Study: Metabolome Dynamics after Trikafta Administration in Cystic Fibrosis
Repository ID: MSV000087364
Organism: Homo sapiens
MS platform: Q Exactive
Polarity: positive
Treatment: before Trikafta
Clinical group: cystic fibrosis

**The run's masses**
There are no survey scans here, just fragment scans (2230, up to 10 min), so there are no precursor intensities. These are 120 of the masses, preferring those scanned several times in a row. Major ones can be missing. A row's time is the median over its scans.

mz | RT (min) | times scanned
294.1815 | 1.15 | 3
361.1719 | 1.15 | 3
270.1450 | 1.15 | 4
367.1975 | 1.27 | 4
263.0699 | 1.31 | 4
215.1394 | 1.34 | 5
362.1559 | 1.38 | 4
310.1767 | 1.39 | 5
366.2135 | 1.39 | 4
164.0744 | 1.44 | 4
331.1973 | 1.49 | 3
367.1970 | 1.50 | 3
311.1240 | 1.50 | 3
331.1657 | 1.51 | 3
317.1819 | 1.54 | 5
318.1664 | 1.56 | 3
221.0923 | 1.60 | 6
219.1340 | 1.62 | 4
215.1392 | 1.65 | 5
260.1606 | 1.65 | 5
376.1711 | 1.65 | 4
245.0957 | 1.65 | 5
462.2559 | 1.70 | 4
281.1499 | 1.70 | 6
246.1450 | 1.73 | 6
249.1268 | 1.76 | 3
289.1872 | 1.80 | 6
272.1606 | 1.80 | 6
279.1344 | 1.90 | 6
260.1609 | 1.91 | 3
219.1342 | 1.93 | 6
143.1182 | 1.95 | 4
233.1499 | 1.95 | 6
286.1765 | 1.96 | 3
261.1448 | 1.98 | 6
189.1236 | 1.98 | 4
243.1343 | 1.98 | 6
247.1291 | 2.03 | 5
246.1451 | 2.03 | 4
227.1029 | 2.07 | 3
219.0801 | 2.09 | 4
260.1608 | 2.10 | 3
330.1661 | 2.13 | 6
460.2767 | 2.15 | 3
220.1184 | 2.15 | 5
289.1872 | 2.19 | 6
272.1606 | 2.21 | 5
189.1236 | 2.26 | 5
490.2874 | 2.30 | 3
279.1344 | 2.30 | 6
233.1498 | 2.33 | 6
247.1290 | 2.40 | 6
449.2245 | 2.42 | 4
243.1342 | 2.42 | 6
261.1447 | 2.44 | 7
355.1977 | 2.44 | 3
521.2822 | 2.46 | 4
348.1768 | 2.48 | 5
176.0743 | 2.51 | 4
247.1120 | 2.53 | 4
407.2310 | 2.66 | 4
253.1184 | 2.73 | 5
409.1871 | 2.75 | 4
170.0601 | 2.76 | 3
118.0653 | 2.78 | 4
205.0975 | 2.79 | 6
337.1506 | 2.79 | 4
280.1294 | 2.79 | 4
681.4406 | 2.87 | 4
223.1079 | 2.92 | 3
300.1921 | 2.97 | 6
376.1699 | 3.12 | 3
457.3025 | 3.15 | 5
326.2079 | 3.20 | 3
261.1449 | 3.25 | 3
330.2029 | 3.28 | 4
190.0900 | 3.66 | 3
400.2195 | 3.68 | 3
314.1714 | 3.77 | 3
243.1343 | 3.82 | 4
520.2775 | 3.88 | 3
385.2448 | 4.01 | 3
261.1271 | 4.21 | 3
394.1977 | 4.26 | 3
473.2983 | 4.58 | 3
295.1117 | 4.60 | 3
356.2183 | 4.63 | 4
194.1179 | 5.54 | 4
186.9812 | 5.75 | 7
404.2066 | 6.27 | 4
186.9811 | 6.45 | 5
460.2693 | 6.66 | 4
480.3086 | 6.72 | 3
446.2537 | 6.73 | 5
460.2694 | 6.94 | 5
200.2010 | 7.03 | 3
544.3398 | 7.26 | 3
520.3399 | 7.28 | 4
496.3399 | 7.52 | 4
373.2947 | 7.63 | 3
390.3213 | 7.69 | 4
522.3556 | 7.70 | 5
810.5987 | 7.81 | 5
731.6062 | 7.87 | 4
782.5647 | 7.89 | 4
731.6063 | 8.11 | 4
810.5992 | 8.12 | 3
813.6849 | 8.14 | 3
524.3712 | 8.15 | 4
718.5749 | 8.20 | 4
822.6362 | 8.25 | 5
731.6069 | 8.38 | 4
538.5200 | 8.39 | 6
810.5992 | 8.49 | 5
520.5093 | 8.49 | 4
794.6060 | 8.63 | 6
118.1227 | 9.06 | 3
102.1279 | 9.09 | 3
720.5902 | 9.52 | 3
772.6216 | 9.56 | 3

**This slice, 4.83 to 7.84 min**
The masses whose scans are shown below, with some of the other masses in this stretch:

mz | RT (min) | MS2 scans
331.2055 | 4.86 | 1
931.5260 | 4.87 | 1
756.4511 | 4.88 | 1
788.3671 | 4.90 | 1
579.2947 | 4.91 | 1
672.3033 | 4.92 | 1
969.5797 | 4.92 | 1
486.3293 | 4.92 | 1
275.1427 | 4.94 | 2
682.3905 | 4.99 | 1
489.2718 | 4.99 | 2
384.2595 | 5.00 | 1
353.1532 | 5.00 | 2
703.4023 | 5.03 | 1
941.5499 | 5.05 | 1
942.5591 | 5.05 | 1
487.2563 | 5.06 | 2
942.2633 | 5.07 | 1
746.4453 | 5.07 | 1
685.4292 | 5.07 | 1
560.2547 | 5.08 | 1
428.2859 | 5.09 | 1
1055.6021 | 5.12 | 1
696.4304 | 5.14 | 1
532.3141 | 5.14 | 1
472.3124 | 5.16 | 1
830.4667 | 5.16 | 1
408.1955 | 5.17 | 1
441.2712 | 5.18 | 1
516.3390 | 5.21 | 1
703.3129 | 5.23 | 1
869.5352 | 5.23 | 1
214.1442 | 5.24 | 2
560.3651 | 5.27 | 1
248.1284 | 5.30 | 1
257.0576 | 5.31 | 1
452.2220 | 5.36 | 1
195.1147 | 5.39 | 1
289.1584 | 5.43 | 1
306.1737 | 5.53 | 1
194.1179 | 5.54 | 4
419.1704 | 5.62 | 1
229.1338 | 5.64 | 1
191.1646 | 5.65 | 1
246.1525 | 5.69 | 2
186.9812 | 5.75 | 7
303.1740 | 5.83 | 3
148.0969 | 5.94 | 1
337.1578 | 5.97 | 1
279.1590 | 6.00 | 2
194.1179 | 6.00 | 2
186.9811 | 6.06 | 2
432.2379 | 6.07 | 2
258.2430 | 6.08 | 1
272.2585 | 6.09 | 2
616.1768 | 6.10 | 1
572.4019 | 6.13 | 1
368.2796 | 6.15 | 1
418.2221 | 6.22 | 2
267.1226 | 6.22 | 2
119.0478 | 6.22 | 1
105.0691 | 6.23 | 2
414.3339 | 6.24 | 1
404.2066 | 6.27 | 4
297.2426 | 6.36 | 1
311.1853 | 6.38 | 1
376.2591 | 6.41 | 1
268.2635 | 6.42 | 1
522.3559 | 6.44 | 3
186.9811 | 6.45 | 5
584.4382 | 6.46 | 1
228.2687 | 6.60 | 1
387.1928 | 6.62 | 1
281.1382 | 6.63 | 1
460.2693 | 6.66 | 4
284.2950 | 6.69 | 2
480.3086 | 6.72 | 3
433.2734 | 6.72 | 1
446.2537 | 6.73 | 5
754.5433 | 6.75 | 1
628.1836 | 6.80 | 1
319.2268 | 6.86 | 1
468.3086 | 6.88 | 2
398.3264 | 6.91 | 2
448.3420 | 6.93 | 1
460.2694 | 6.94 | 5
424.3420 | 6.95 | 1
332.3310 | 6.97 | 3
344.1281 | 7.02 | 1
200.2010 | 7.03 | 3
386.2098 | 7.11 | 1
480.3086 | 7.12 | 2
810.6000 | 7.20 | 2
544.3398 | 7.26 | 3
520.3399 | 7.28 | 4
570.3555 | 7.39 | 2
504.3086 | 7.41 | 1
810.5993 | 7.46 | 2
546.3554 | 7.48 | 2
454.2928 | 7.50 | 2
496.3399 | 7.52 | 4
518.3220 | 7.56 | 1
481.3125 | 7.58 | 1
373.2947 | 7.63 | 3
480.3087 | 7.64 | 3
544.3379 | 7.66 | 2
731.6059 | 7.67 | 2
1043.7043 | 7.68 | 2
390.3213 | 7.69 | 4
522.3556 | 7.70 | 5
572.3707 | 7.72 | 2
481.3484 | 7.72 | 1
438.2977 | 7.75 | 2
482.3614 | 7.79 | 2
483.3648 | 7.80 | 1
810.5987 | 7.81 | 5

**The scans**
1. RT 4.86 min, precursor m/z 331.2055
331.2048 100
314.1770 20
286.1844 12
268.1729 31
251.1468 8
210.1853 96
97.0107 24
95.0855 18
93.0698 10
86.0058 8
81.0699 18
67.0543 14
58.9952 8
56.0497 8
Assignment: C16H31N2O3S+; most likely C16H30N2O3S as [M+H]+. No structure assigned.
Peaks:
m/z 56.0497 C3H6N+
m/z 58.9952 C2H3S+
m/z 67.0543 C5H7+
m/z 81.0699 C6H9+
m/z 86.0058 C3H4NS+
m/z 93.0698 C7H9+
m/z 95.0855 C7H11+
m/z 97.0107 C5H5S+
m/z 210.1853 C13H24NO+
m/z 251.1468 C15H23OS+
m/z 268.1729 C15H26NOS+ loss of CH5NO2
m/z 286.1844 C15H28NO2S+ loss of CH3NO
m/z 331.2048 C16H31N2O3S+ precursor

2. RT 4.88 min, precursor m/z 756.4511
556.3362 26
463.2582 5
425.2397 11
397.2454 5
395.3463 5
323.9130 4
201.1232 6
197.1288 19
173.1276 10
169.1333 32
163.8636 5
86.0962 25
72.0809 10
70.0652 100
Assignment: Fragments with one fitting formula: 86.0962 C5H12N+, 72.0809 C4H10N+, 70.0652 C4H8N+. Often a marker: 86.0962 (leucine or isoleucine immonium), 70.0652 (proline immonium); isomers are possible.

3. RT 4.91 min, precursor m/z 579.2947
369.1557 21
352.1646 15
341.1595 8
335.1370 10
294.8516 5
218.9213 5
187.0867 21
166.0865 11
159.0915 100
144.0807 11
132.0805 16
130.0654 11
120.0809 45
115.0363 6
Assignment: C30H39N6O6+; most likely C30H38N6O6 as [M+H]+. No structure assigned. Class: Polypeptides.
Peaks:
m/z 120.0809 C8H10N+
m/z 130.0654 C9H8N+
m/z 132.0805 C9H10N+
m/z 144.0807 C10H10N+
m/z 159.0915 C10H11N2+
m/z 166.0865 C9H12NO2+
m/z 187.0867 C11H11N2O+
m/z 341.1595 C18H21N4O3+
m/z 352.1646 C20H22N3O3+
m/z 369.1557 C19H21N4O4+

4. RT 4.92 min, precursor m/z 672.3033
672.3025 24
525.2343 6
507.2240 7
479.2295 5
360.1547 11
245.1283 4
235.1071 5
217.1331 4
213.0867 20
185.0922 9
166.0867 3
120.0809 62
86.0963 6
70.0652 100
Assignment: Ion formula probably C36H42N5O8+.
Peaks:
m/z 70.0652 C4H8N+
m/z 86.0963 C5H12N+
m/z 120.0809 C8H10N+
m/z 185.0922 C8H13N2O3+
m/z 213.0867 C9H13N2O4+
m/z 217.1331 C13H17N2O+
m/z 235.1071 C12H15N2O3+
m/z 245.1283 C14H17N2O2+
m/z 360.1547 C18H22N3O5+
m/z 479.2295 C26H31N4O5+
m/z 507.2240 C27H31N4O6+
m/z 525.2343 C27H33N4O7+
m/z 672.3025 C36H42N5O8+ precursor

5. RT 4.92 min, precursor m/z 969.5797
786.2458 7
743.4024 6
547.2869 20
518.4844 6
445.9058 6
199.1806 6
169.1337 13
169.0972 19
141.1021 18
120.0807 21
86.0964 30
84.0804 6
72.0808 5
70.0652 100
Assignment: Fragments with one fitting formula: 169.1337 C9H17N2O+, 169.0972 C8H13N2O2+, 141.1021 C7H13N2O+, 120.0807 C8H10N+, 86.0964 C5H12N+, 84.0804 C5H10N+, 72.0808 C4H10N+, 70.0652 C4H8N+. Often a marker: 120.0807 (phenylalanine immonium), 86.0964 (leucine or isoleucine immonium), 70.0652 (proline immonium); isomers are possible.

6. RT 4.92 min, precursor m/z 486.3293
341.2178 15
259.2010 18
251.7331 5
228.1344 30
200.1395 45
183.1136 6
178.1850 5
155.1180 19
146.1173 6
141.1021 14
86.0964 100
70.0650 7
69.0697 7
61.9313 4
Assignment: C23H44N5O6+; most likely C23H43N5O6 as [M+H]+. No structure assigned.
Peaks:
m/z 69.0697 C5H9+
m/z 70.0650 C4H8N+
m/z 86.0964 C5H12N+
m/z 141.1021 C7H13N2O+
m/z 146.1173 C7H16NO2+
m/z 155.1180 C8H15N2O+
m/z 183.1136 C9H15N2O2+
m/z 200.1395 C9H18N3O2+
m/z 228.1344 C10H18N3O3+
m/z 259.2010 C13H27N2O3+
m/z 341.2178 C16H29N4O4+

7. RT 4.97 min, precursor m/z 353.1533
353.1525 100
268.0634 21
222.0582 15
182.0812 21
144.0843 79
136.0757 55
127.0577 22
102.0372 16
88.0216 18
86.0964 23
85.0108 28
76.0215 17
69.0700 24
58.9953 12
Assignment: C17H25N2O4S+; most likely C17H24N2O4S as [M+H]+. No structure assigned. Class: Carboxylic acids and derivatives.
Peaks:
m/z 58.9953 C2H3S+
m/z 69.0700 C5H9+
m/z 76.0215 C2H6NS+
m/z 85.0108 C4H5S+
m/z 86.0964 C5H12N+
m/z 88.0216 C3H6NS+
m/z 102.0372 C4H8NS+
m/z 127.0577 C7H11S+
m/z 136.0757 C8H10NO+
m/z 144.0843 C7H14NS+
m/z 182.0812 C9H12NO3+
m/z 222.0582 C11H12NO2S+
m/z 268.0634 C12H14NO4S+ loss of C5H11N
m/z 353.1525 C17H25N2O4S+ precursor
Structure candidates for C17H24N2O4S [M+H]+, most likely first:
CC(C)CC1NC(C(=O)NC(Cc2ccc(O)cc2)C(=O)O)CS1 (in silico): 0.09
CC(C)(C)C1NC(C(=O)NC(Cc2ccc(O)cc2)C(=O)O)CS1 (in silico): 0.03
something else: 0.88

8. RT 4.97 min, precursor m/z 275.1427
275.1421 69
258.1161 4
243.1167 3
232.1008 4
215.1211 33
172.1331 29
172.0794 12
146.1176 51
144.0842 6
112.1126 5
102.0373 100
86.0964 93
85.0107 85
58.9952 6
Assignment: C12H23N2O3S+; most likely C12H22N2O3S as [M+H]+. No structure assigned.
Peaks:
m/z 58.9952 C2H3S+
m/z 85.0107 C4H5S+
m/z 86.0964 C5H12N+
m/z 102.0373 C4H8NS+
m/z 112.1126 C7H14N+
m/z 144.0842 C7H14NS+
m/z 146.1176 C7H16NO2+
m/z 172.0794 C8H14NOS+
m/z 172.1331 C9H18NO2+
m/z 215.1211 C10H19N2OS+ loss of C2H4O2
m/z 275.1421 C12H23N2O3S+ precursor

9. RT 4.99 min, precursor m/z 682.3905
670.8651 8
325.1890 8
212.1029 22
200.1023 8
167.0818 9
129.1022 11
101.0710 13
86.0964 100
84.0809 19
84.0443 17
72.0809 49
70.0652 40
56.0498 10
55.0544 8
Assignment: Fragments with one fitting formula: 167.0818 C8H11N2O2+, 129.1022 C6H13N2O+, 101.0710 C4H9N2O+, 86.0964 C5H12N+, 84.0809 C5H10N+, 84.0443 C4H6NO+, 72.0809 C4H10N+, 70.0652 C4H8N+, 56.0498 C3H6N+, 55.0544 C4H7+. Often a marker: 86.0964 (leucine or isoleucine immonium), 84.0809 (lysine or pipecolate immonium), 84.0443 (glutamate or glutamine fragment); isomers are possible.

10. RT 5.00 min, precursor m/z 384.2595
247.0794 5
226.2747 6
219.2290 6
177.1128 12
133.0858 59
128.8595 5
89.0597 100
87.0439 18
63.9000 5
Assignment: C17H38NO8+; most likely C17H34O8 as [M+NH4]+. No structure assigned.
Peaks:
m/z 87.0439 C4H7O2+
m/z 89.0597 C4H9O2+
m/z 133.0858 C6H13O3+
m/z 177.1128 C8H17O4+
Structure candidates for C17H34O8 [M+NH4]+, most likely first:
C=C(C)OCCOCCOCCOCCOCCOCCOCCO: 0.20
CC1(C)OCCOCCOCCOCCOCCOCCOCCO1 (in silico): 0.15
something else: 0.65

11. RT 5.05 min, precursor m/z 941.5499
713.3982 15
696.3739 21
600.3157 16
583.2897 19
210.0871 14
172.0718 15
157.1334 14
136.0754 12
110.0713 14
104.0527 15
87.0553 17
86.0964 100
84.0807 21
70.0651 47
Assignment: Fragments with one fitting formula: 157.1334 C8H17N2O+, 110.0713 C5H8N3+, 87.0553 C3H7N2O+, 86.0964 C5H12N+, 84.0807 C5H10N+, 70.0651 C4H8N+. Often a marker: 86.0964 (leucine or isoleucine immonium), 84.0807 (lysine or pipecolate immonium), 70.0651 (proline immonium); isomers are possible.

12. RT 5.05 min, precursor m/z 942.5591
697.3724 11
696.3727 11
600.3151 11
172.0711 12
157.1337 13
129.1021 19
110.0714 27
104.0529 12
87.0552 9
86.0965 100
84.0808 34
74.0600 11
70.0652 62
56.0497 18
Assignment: Fragments with one fitting formula: 172.0711 C6H10N3O3+, 157.1337 C8H17N2O+, 129.1021 C6H13N2O+, 110.0714 C5H8N3+, 87.0552 C3H7N2O+, 86.0965 C5H12N+, 84.0808 C5H10N+, 74.0600 C3H8NO+, 70.0652 C4H8N+, 56.0497 C3H6N+. Often a marker: 110.0714 (histidine immonium), 86.0965 (leucine or isoleucine immonium), 84.0808 (lysine or pipecolate immonium); isomers are possible.

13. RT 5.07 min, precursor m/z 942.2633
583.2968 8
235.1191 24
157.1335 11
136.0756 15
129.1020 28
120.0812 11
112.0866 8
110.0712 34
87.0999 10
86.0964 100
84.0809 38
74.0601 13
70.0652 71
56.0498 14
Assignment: Fragments with one fitting formula: 157.1335 C8H17N2O+, 136.0756 C8H10NO+, 120.0812 C8H10N+, 112.0866 C5H10N3+, 110.0712 C5H8N3+, 86.0964 C5H12N+, 84.0809 C5H10N+, 74.0601 C3H8NO+, 70.0652 C4H8N+, 56.0498 C3H6N+. Often a marker: 136.0756 (tyrosine immonium), 110.0712 (histidine immonium), 86.0964 (leucine or isoleucine immonium); isomers are possible.

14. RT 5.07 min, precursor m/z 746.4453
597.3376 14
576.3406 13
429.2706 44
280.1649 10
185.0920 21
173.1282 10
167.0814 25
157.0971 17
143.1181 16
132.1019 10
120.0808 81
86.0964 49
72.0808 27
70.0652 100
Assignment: C37H60N7O9+; most likely C37H59N7O9 as [M+H]+. No structure assigned.
Peaks:
m/z 70.0652 C4H8N+
m/z 72.0808 C4H10N+
m/z 86.0964 C5H12N+
m/z 120.0808 C8H10N+
m/z 132.1019 C6H14NO2+
m/z 143.1181 C7H15N2O+
m/z 157.0971 C7H13N2O2+
m/z 167.0814 C8H11N2O2+
m/z 173.1282 C8H17N2O2+
m/z 185.0920 C8H13N2O3+
m/z 280.1649 C14H22N3O3+
m/z 429.2706 C20H37N4O6+
m/z 597.3376 C31H45N6O6+

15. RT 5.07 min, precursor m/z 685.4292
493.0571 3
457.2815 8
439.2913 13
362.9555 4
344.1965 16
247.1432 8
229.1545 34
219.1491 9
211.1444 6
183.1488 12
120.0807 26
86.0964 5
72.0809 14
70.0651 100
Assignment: C36H57N6O7+; most likely C36H56N6O7 as [M+H]+. No structure assigned.
Peaks:
m/z 70.0651 C4H8N+
m/z 72.0809 C4H10N+
m/z 86.0964 C5H12N+
m/z 120.0807 C8H10N+
m/z 183.1488 C10H19N2O+
m/z 211.1444 C11H19N2O2+
m/z 219.1491 C13H19N2O+
m/z 229.1545 C11H21N2O3+
m/z 344.1965 C19H26N3O3+
m/z 439.2913 C22H39N4O5+
m/z 457.2815 C25H37N4O4+

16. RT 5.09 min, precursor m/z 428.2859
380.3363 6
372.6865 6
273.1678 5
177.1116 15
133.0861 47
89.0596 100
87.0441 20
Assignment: C19H42NO9+; most likely C19H38O9 as [M+NH4]+. No structure assigned.
Peaks:
m/z 87.0441 C4H7O2+
m/z 89.0596 C4H9O2+
m/z 133.0861 C6H13O3+
m/z 177.1116 C8H17O4+
Structure candidates for C19H38O9 [M+NH4]+, most likely first:
C=CCOCCOCCOCCOCCOCCOCCOCCOCCO: 0.33
CC(C)(C)OC(=O)CCOCCOCCOCCOCCOCCOCCO: 0.14
C=C(C)OCCOCCOCCOCCOCCOCCOCCOCCO: 0.08
OCCOCCOCCOCCOCCOCCOCCOC1CCCCO1: 0.04
COC(=O)CCOCCOCCOCCOCCOCCOCCOC(C)C: 0.03
something else: 0.38

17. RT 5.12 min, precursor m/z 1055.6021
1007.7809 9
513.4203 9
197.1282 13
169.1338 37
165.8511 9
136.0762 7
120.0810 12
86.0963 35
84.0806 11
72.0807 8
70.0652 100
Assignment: Fragments with one fitting formula: 169.1338 C9H17N2O+, 136.0762 C8H10NO+, 120.0810 C8H10N+, 86.0963 C5H12N+, 84.0806 C5H10N+, 72.0807 C4H10N+, 70.0652 C4H8N+. Often a marker: 86.0963 (leucine or isoleucine immonium), 70.0652 (proline immonium); isomers are possible.

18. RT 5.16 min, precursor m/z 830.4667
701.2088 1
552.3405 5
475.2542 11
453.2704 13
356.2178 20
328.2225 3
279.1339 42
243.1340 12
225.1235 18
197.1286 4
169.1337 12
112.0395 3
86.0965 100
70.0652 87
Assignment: C41H64N7O11+; most likely C41H63N7O11 as [M+H]+. No structure assigned.
Peaks:
m/z 70.0652 C4H8N+
m/z 86.0965 C5H12N+
m/z 169.1337 C9H17N2O+
m/z 197.1286 C10H17N2O2+
m/z 225.1235 C11H17N2O3+
m/z 243.1340 C11H19N2O4+
m/z 279.1339 C14H19N2O4+

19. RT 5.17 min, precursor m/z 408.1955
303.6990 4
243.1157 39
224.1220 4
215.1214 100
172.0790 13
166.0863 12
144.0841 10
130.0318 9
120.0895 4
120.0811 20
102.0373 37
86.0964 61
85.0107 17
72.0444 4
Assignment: C20H30N3O4S+; most likely C20H29N3O4S as [M+H]+. No structure assigned.
Peaks:
m/z 72.0444 C3H6NO+
m/z 85.0107 C4H5S+
m/z 86.0964 C5H12N+
m/z 102.0373 C4H8NS+
m/z 120.0811 C8H10N+
m/z 130.0318 C5H8NOS+
m/z 144.0841 C7H14NS+
m/z 166.0863 C9H12NO2+
m/z 172.0790 C8H14NOS+
m/z 215.1214 C10H19N2OS+
m/z 224.1220 C11H18N3S+
m/z 243.1157 C11H19N2O2S+

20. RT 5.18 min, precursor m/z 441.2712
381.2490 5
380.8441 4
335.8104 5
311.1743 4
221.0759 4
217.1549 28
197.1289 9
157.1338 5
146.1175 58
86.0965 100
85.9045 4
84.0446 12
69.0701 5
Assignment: C21H37N4O6+; most likely C21H36N4O6 as [M+H]+. No structure assigned. Class: Polypeptides.
Peaks:
m/z 69.0701 C5H9+
m/z 84.0446 C4H6NO+
m/z 86.0965 C5H12N+
m/z 146.1175 C7H16NO2+
m/z 157.1338 C8H17N2O+
m/z 197.1289 C10H17N2O2+
m/z 217.1549 C10H21N2O3+
m/z 221.0759 C7H13N2O6+
m/z 311.1743 C19H23N2O2+
m/z 381.2490 C19H33N4O4+ loss of C2H4O2
Structure candidates for C21H36N4O6 [M+H]+, most likely first:
CCC(C)C(NC(=O)C1CCC(=O)N1)C(=O)NC(C)C(=O)NC(CC(C)C)C(=O)OC (in silico): 0.13
CCC(C)C(NC(=O)C1CCC(=O)N1)C(=O)NC(C)C(=O)NC(C(=O)OC)C(C)CC (in silico): 0.05
something else: 0.82

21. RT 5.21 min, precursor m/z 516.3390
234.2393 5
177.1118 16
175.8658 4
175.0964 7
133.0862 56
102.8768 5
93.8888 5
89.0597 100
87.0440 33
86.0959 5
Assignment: Ion formula probably C23H50NO11+.
Peaks:
m/z 87.0440 C4H7O2+
m/z 89.0597 C4H9O2+
m/z 133.0862 C6H13O3+
m/z 175.0964 C8H15O4+
m/z 177.1118 C8H17O4+
Structure candidates for C23H46O11 [M+NH4]+, most likely first:
C=CCOCCOCCOCCOCCOCCOCCOCCOCCOCCOCCO: 0.15
C=C(C)OCCOCCOCCOCCOCCOCCOCCOCCOCCOCCO (in silico): 0.07
something else: 0.78

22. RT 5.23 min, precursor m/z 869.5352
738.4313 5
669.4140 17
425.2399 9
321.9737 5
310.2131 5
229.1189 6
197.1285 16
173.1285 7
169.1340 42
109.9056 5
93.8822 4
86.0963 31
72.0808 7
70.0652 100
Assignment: Fragments with one fitting formula: 173.1285 C8H17N2O2+, 169.1340 C9H17N2O+, 86.0963 C5H12N+, 72.0808 C4H10N+, 70.0652 C4H8N+. Often a marker: 86.0963 (leucine or isoleucine immonium), 70.0652 (proline immonium); isomers are possible.

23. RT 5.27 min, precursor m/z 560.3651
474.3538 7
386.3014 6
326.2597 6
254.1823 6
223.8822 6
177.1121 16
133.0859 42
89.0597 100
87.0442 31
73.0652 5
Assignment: C25H54NO12+; most likely C25H50O12 as [M+NH4]+. No structure assigned.
Peaks:
m/z 73.0652 C4H9O+
m/z 87.0442 C4H7O2+
m/z 89.0597 C4H9O2+
m/z 133.0859 C6H13O3+
m/z 177.1121 C8H17O4+
Structure candidates for C25H50O12 [M+NH4]+, most likely first:
COC(=O)CCOCCOCCOCCOCCOCCOCCOCCOCCOCCOC(C)C: 0.12
CC(C)(C)OC(=O)CCOCCOCCOCCOCCOCCOCCOCCOCCOCCO: 0.11
C=CCOCCOCCOCCOCCOCCOCCOCCOCCOCCOCCOCCO: 0.09
OCCOCCOCCOCCOCCOCCOCCOCCOCCOCCOC1CCCCO1: 0.03
something else: 0.65

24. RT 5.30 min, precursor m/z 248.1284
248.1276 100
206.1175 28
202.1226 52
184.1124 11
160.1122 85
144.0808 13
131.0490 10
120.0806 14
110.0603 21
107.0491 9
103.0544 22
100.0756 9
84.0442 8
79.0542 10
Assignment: C14H18NO3+; most likely C14H17NO3 as [M+H]+. No structure assigned. Class: Carboxylic acids and derivatives.
Peaks:
m/z 79.0542 C6H7+
m/z 84.0442 C4H6NO+
m/z 100.0756 C5H10NO+
m/z 103.0544 C8H7+
m/z 107.0491 C7H7O+
m/z 110.0603 C6H8NO+
m/z 120.0806 C8H10N+
m/z 131.0490 C9H7O+
m/z 144.0808 C10H10N+
m/z 160.1122 C11H14N+ loss of C3H4O3
m/z 184.1124 C13H14N+ loss of CH2O2 + H2O
m/z 202.1226 C13H16NO+ loss of CH2O2
m/z 206.1175 C12H16NO2+ loss of C2H2O
m/z 248.1276 C14H18NO3+ precursor
Structure candidates for C14H17NO3 [M+H]+, most likely first:
2-(4-oxopent-2-en-2-ylamino)-3-phenylpropanoic acid, CC(=O)C=C(C)NC(Cc1ccccc1)C(=O)O: 0.44
something else: 0.56

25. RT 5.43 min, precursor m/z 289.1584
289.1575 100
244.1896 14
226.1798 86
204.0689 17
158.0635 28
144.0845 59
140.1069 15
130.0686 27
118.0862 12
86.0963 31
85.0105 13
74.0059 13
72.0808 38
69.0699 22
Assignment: C13H25N2O3S+; most likely C13H24N2O3S as [M+H]+. No structure assigned.
Peaks:
m/z 69.0699 C5H9+
m/z 72.0808 C4H10N+
m/z 74.0059 C2H4NS+
m/z 85.0105 C4H5S+
m/z 86.0963 C5H12N+
m/z 118.0862 C5H12NO2+
m/z 130.0686 C6H12NS+
m/z 140.1069 C8H14NO+
m/z 144.0845 C7H14NS+
m/z 158.0635 C7H12NOS+
m/z 204.0689 C8H14NO3S+ loss of C5H11N
m/z 226.1798 C13H24NO2+ loss of HNOS
m/z 289.1575 C13H25N2O3S+ precursor
Structure candidates for C13H24N2O3S [M+H]+, most likely first:
CC(C)CC1NC(C(=O)NC(C(=O)O)C(C)C)CS1 (in silico): 0.12
CC(C)C(NC(=O)C1CSC(C(C)(C)C)N1)C(=O)O (in silico): 0.04
something else: 0.84

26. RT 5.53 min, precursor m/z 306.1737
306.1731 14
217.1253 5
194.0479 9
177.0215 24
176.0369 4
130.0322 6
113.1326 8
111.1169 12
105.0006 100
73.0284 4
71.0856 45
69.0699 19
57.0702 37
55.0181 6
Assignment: Composition C14H28NO4S+; not identified further. Class: Carboxylic acids and derivatives.
Peaks:
m/z 55.0181 C3H3O+
m/z 57.0702 C4H9+
m/z 69.0699 C5H9+
m/z 71.0856 C5H11+
m/z 73.0284 C3H5O2+
m/z 105.0006 C3H5O2S+
m/z 111.1169 C8H15+
m/z 113.1326 C8H17+
m/z 130.0322 C5H8NOS+
m/z 177.0215 C6H9O4S+
m/z 194.0479 C6H12NO4S+
m/z 217.1253 C11H21O2S+ loss of C3H7NO2
m/z 306.1731 C14H28NO4S+ precursor

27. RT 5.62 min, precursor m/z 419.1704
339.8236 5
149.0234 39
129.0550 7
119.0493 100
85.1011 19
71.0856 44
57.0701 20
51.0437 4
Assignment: Ion formula probably C22H27O8+. Another ion of the same compound would help confirm this.
Peaks:
m/z 57.0701 C4H9+
m/z 71.0856 C5H11+
m/z 85.1011 C6H13+
m/z 119.0493 C8H7O+
m/z 129.0550 C6H9O3+
m/z 149.0234 C8H5O3+

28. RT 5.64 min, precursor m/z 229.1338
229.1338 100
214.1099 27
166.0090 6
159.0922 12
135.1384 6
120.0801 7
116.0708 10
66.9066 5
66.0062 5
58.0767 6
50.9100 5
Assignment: C14H17N2O+; most likely C14H16N2O as [M+H]+. No structure assigned.
Peaks:
m/z 120.0801 C8H10N+
m/z 159.0922 C10H11N2+ loss of C4H6O
m/z 214.1099 C13H14N2O+•
m/z 229.1338 C14H17N2O+ precursor
Structure candidates for C14H16N2O [M+H]+, most likely first:
7-methoxy-1,2,3,4-tetrahydroacridin-9-amine, COc1ccc2nc3c(c(N)c2c1)CCCC3: 0.27
6-methoxy-1,2,3,4-tetrahydroacridin-9-amine, COc1ccc2c(N)c3c(nc2c1)CCCC3: 0.05
something else: 0.68

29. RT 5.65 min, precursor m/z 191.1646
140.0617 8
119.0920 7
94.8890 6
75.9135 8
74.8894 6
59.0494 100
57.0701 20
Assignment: C10H23O3+; most likely C10H22O3 as [M+H]+. No structure assigned.
Peaks:
m/z 57.0701 C4H9+
m/z 59.0494 C3H7O+
Structure candidates for C10H22O3 [M+H]+, most likely first:
3-(3-butoxypropoxy)propan-1-ol, CCCCOCCCOCCCO (in silico): 0.13
3-[3-(2-methylpropoxy)propoxy]propan-1-ol, CC(C)COCCCOCCCO: 0.04
something else: 0.83

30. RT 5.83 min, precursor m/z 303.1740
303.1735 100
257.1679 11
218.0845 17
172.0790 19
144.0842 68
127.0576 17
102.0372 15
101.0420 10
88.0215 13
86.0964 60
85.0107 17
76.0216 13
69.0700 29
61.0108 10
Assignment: C14H27N2O3S+; most likely C14H26N2O3S as [M+H]+. No structure assigned. Class: Carboxylic acids and derivatives.
Peaks:
m/z 61.0108 C2H5S+
m/z 69.0700 C5H9+
m/z 76.0216 C2H6NS+
m/z 85.0107 C4H5S+
m/z 86.0964 C5H12N+
m/z 88.0215 C3H6NS+
m/z 101.0420 C5H9S+
m/z 102.0372 C4H8NS+
m/z 127.0576 C7H11S+
m/z 144.0842 C7H14NS+
m/z 172.0790 C8H14NOS+
m/z 218.0845 C9H16NO3S+ loss of C5H11N
m/z 257.1679 C13H25N2OS+ loss of CH2O2
m/z 303.1735 C14H27N2O3S+ precursor

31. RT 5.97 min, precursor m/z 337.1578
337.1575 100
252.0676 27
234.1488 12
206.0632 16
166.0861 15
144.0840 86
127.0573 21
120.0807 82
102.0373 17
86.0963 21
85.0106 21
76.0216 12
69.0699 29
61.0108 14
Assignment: C17H25N2O3S+; most likely C17H24N2O3S as [M+H]+. No structure assigned.
Peaks:
m/z 61.0108 C2H5S+
m/z 69.0699 C5H9+
m/z 76.0216 C2H6NS+
m/z 85.0106 C4H5S+
m/z 86.0963 C5H12N+
m/z 102.0373 C4H8NS+
m/z 120.0807 C8H10N+
m/z 127.0573 C7H11S+
m/z 144.0840 C7H14NS+
m/z 166.0861 C9H12NO2+
m/z 206.0632 C11H12NOS+
m/z 234.1488 C14H20NO2+
m/z 337.1575 C17H25N2O3S+ precursor
Structure candidates for C17H24N2O3S [M+H]+, most likely first:
CC(C)CC1NC(C(=O)NC(Cc2ccccc2)C(=O)O)CS1 (in silico): 0.15
something else: 0.85

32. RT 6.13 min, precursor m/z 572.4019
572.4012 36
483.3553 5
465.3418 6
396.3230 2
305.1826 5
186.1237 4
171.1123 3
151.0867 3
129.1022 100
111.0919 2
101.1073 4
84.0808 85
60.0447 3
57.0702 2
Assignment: C28H54N5O7+; most likely C28H53N5O7 as [M+H]+. No structure assigned. Class: Polypeptides.
Peaks:
m/z 84.0808 C5H10N+
m/z 129.1022 C6H13N2O+
m/z 186.1237 C8H16N3O2+
m/z 305.1826 C12H25N4O5+
m/z 465.3418 C25H45N4O4+
m/z 483.3553 C25H47N4O5+ loss of C3H7NO2
m/z 572.4012 C28H54N5O7+ precursor

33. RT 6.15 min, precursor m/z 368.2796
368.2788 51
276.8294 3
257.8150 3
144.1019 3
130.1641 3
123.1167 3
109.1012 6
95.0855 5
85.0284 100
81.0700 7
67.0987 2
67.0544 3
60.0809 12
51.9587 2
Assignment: Composition C21H38NO4+; not identified further. Class: Fatty Acyls.
Peaks:
m/z 60.0809 C3H10N+
m/z 81.0700 C6H9+
m/z 85.0284 C4H5O2+
m/z 95.0855 C7H11+
m/z 109.1012 C8H13+
m/z 368.2788 C21H38NO4+ precursor

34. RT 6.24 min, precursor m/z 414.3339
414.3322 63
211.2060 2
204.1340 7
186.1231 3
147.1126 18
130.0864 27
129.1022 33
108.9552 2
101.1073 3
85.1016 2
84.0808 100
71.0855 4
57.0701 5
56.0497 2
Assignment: C22H44N3O4+; most likely C22H43N3O4 as [M+H]+. No structure assigned. Class: Carboxylic acids and derivatives.
Peaks:
m/z 57.0701 C4H9+
m/z 84.0808 C5H10N+
m/z 129.1022 C6H13N2O+
m/z 130.0864 C6H12NO2+
m/z 147.1126 C6H15N2O2+
m/z 204.1340 C8H18N3O3+
m/z 414.3322 C22H44N3O4+ precursor
Structure candidates for C22H43N3O4 [M+H]+, most likely first:
CCCCCCCCCCCCCC(=O)NCC(=O)NC(CCCCN)C(=O)O (in silico): 0.22
something else: 0.78

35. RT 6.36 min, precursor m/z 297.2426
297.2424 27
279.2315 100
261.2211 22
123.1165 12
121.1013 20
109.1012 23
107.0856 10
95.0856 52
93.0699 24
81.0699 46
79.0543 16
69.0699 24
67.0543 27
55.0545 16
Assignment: Composition C18H33O3+; not identified further.
Peaks:
m/z 55.0545 C4H7+
m/z 67.0543 C5H7+
m/z 69.0699 C5H9+
m/z 79.0543 C6H7+
m/z 81.0699 C6H9+
m/z 93.0699 C7H9+
m/z 95.0856 C7H11+
m/z 107.0856 C8H11+
m/z 109.1012 C8H13+
m/z 121.1013 C9H13+
m/z 123.1165 C9H15+
m/z 261.2211 C18H29O+ loss of 2 H2O
m/z 279.2315 C18H31O2+ loss of H2O
m/z 297.2424 C18H33O3+ precursor

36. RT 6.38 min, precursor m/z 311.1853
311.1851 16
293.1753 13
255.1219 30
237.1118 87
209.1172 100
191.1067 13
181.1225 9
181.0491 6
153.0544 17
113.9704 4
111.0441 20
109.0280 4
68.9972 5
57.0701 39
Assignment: Composition C17H27O5+; not identified further.
Peaks:
m/z 57.0701 C4H9+
m/z 68.9972 C3HO2+
m/z 109.0280 C6H5O2+
m/z 111.0441 C6H7O2+
m/z 153.0544 C8H9O3+
m/z 181.0491 C9H9O4+
m/z 181.1225 C11H17O2+
m/z 191.1067 C12H15O2+
m/z 209.1172 C12H17O3+
m/z 237.1118 C13H17O4+ loss of C4H10O
m/z 255.1219 C13H19O5+ loss of C4H8
m/z 293.1753 C17H25O4+ loss of H2O
m/z 311.1851 C17H27O5+ precursor

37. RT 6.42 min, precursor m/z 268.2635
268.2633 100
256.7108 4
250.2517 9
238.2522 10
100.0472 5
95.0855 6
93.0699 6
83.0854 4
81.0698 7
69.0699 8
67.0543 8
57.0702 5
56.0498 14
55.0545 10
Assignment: Composition C17H34NO+; not identified further.
Peaks:
m/z 55.0545 C4H7+
m/z 56.0498 C3H6N+
m/z 57.0702 C4H9+
m/z 67.0543 C5H7+
m/z 69.0699 C5H9+
m/z 81.0698 C6H9+
m/z 83.0854 C6H11+
m/z 93.0699 C7H9+
m/z 95.0855 C7H11+
m/z 238.2522 C16H32N+ loss of CH2O
m/z 268.2633 C17H34NO+ precursor

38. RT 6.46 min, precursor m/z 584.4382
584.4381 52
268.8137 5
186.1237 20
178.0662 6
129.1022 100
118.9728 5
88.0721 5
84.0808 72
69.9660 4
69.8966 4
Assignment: Composition C30H58N5O6+; not identified further.
Peaks:
m/z 84.0808 C5H10N+
m/z 129.1022 C6H13N2O+
m/z 186.1237 C8H16N3O2+
m/z 584.4381 C30H58N5O6+ precursor

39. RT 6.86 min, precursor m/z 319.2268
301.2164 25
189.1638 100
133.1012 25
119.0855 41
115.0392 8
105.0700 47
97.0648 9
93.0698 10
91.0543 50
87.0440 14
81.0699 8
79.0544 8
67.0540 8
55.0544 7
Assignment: Composition C20H31O3+; not identified further.
Peaks:
m/z 55.0544 C4H7+
m/z 67.0540 C5H7+
m/z 79.0544 C6H7+
m/z 81.0699 C6H9+
m/z 87.0440 C4H7O2+
m/z 91.0543 C7H7+
m/z 93.0698 C7H9+
m/z 97.0648 C6H9O+
m/z 105.0700 C8H9+
m/z 115.0392 C5H7O3+
m/z 119.0855 C9H11+
m/z 133.1012 C10H13+
m/z 189.1638 C14H21+
m/z 301.2164 C20H29O2+ loss of H2O

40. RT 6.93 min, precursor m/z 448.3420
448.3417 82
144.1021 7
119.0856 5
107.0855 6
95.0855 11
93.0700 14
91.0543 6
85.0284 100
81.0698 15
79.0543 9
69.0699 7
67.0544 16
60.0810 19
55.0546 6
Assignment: Lipid CAR 20:4 (C27H45NO4, [M+H]+), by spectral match. The chain is known only by its carbons and double bonds. Compound class: acylcarnitine.
Peaks:
m/z 55.0546 C4H7+
m/z 60.0810 C3H10N+
m/z 67.0544 C5H7+
m/z 69.0699 C5H9+
m/z 79.0543 C6H7+
m/z 81.0698 C6H9+
m/z 85.0284 C4H5O2+
m/z 91.0543 C7H7+
m/z 93.0700 C7H9+
m/z 95.0855 C7H11+
m/z 107.0855 C8H11+
m/z 119.0856 C9H11+
m/z 144.1021 C7H14NO2+
m/z 448.3417 C27H46NO4+ precursor

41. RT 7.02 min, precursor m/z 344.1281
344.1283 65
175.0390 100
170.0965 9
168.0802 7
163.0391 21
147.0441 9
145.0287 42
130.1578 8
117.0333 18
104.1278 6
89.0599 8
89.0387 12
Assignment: Composition C22H18NO3+; not identified further.
Peaks:
m/z 89.0387 C7H5+
m/z 117.0333 C8H5O+
m/z 145.0287 C9H5O2+
m/z 147.0441 C9H7O2+
m/z 163.0391 C9H7O3+
m/z 168.0802 C12H10N+
m/z 170.0965 C12H12N+
m/z 175.0390 C10H7O3+
m/z 344.1283 C22H18NO3+ precursor

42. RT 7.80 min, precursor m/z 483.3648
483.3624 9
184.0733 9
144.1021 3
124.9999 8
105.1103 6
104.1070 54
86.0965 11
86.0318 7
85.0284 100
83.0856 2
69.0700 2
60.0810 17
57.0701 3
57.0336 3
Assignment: Tentatively the lipid LPC O-16:0 (C24H52NO6P, [M+H]+). What was isolated is the M+1 isotope of that ion.

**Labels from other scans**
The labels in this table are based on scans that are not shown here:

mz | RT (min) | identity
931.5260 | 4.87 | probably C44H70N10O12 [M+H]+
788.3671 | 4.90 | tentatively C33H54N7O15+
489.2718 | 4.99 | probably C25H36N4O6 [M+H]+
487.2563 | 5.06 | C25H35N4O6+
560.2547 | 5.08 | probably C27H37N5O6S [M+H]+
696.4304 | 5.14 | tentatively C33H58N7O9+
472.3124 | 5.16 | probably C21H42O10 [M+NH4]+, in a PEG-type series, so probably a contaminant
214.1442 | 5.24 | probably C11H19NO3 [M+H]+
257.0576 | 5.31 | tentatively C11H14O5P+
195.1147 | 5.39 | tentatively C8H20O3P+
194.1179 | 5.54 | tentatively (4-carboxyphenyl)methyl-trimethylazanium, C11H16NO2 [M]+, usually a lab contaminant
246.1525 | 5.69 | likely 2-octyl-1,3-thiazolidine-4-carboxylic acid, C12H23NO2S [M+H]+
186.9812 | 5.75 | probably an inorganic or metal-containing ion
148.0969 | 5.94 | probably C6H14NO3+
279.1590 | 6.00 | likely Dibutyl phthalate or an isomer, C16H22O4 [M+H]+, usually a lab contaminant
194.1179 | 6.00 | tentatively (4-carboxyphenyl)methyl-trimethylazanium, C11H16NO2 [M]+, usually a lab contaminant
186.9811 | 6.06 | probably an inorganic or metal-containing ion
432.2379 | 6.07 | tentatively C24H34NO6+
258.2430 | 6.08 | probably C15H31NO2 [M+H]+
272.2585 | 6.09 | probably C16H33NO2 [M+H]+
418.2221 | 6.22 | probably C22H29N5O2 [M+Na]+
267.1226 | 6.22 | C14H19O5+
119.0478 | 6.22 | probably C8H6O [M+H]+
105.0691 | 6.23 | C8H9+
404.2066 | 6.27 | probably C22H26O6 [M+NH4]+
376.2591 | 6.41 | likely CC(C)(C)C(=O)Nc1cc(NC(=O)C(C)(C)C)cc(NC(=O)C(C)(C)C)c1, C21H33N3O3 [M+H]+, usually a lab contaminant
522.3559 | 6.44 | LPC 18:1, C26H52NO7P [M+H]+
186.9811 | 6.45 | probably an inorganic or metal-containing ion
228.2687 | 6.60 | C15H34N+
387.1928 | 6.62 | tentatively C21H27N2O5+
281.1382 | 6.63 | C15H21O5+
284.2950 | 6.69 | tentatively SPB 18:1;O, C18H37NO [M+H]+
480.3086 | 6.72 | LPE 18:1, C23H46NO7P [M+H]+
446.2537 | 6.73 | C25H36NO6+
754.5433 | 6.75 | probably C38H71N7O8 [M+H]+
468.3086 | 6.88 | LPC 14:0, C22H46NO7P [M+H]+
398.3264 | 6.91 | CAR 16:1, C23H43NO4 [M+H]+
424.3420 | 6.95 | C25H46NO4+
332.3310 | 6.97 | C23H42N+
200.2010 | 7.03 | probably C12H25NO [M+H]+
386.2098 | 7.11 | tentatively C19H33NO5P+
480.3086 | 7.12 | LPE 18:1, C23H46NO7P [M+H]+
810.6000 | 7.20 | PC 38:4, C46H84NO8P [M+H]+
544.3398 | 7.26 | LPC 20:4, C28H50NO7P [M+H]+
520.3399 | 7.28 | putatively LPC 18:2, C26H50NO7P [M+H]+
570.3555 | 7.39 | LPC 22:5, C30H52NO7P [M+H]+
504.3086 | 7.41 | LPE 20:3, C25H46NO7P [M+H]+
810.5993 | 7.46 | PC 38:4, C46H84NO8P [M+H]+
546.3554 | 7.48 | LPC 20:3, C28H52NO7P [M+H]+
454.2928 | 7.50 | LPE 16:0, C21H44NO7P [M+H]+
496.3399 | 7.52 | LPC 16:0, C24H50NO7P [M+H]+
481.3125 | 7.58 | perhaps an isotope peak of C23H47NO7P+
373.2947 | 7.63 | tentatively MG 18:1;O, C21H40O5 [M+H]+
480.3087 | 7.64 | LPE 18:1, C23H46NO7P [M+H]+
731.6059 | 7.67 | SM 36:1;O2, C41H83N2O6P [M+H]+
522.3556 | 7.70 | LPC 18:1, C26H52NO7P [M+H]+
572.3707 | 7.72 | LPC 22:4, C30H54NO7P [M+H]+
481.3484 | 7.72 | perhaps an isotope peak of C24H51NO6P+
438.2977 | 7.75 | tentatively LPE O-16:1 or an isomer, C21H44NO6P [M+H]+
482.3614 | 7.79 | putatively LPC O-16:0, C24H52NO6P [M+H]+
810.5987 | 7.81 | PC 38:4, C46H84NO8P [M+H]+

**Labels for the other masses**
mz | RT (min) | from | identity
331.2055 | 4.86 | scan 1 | probably C16H30N2O3S [M+H]+
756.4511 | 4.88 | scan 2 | no label
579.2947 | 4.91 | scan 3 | probably C30H38N6O6 [M+H]+
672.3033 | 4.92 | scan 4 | tentatively C36H42N5O8+
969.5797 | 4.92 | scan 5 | no label
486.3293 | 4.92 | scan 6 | probably C23H43N5O6 [M+H]+
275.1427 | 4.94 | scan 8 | probably C12H22N2O3S [M+H]+
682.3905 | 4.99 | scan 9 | no label
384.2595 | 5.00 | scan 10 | probably C17H34O8 [M+NH4]+, in a PEG-type series, so probably a contaminant
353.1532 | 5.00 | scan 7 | probably C17H24N2O4S [M+H]+
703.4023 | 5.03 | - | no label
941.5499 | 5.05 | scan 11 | no label
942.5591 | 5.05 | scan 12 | no label
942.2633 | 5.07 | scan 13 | no label
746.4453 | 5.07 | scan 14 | probably C37H59N7O9 [M+H]+
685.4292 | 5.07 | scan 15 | probably C36H56N6O7 [M+H]+
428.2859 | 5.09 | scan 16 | probably C19H38O9 [M+NH4]+, in a PEG-type series, so probably a contaminant
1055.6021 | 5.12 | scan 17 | no label
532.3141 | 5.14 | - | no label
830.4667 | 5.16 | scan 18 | probably C41H63N7O11 [M+H]+
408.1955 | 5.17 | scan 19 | probably C20H29N3O4S [M+H]+
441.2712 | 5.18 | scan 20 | probably C21H36N4O6 [M+H]+
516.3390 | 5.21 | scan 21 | tentatively C23H50NO11+, in a PEG-type series, so probably a contaminant
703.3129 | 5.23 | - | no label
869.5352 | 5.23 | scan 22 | no label
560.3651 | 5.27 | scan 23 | probably C25H50O12 [M+NH4]+, in a PEG-type series, so probably a contaminant
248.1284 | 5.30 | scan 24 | probably C14H17NO3 [M+H]+
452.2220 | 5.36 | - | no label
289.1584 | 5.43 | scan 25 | probably C13H24N2O3S [M+H]+
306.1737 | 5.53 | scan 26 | C14H28NO4S+
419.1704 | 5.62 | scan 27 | tentatively C22H27O8+
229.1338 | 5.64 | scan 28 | probably C14H16N2O [M+H]+
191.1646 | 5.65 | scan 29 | probably C10H22O3 [M+H]+
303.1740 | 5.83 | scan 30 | probably C14H26N2O3S [M+H]+
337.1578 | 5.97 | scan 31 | probably C17H24N2O3S [M+H]+
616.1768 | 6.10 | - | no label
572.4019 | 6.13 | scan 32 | probably C28H53N5O7 [M+H]+
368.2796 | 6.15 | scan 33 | C21H38NO4+
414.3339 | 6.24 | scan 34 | probably C22H43N3O4 [M+H]+
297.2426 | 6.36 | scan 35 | C18H33O3+
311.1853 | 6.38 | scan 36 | C17H27O5+
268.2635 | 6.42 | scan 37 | C17H34NO+
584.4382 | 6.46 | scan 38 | C30H58N5O6+
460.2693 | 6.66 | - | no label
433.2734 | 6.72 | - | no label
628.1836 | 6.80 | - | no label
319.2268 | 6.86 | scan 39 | C20H31O3+
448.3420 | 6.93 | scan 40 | putatively CAR 20:4, C27H45NO4 [M+H]+
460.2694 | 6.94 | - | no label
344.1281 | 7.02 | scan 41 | C22H18NO3+
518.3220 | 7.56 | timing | probably [M+Na]+ of the molecule that gives 496.3399 (LPC 16:0)
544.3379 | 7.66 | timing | probably [M+Na]+ of the molecule that gives 522.3556 (LPC 18:1)
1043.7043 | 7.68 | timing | probably [2M+H]+ of the molecule that gives 522.3556 (LPC 18:1)
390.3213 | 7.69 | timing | probably [M+NH4]+ of the molecule that gives 373.2947 (tentatively MG 18:1;O)
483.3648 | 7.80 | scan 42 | perhaps an isotope peak of C24H53NO6P+

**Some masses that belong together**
- At 7.52 min, 2 masses probably come from one molecule, LPC 16:0 (C24H50NO7P): 496.3399 [M+H]+ and 518.3220 [M+Na]+.
- At 7.63 min, 2 masses probably come from one molecule, tentatively MG 18:1;O (C21H40O5): 373.2947 [M+H]+ and 390.3213 [M+NH4]+.
- At 7.70 min, 3 masses probably come from one molecule, LPC 18:1 (C26H52NO7P): 522.3556 [M+H]+, 544.3379 [M+Na]+ and 1043.7043 [2M+H]+.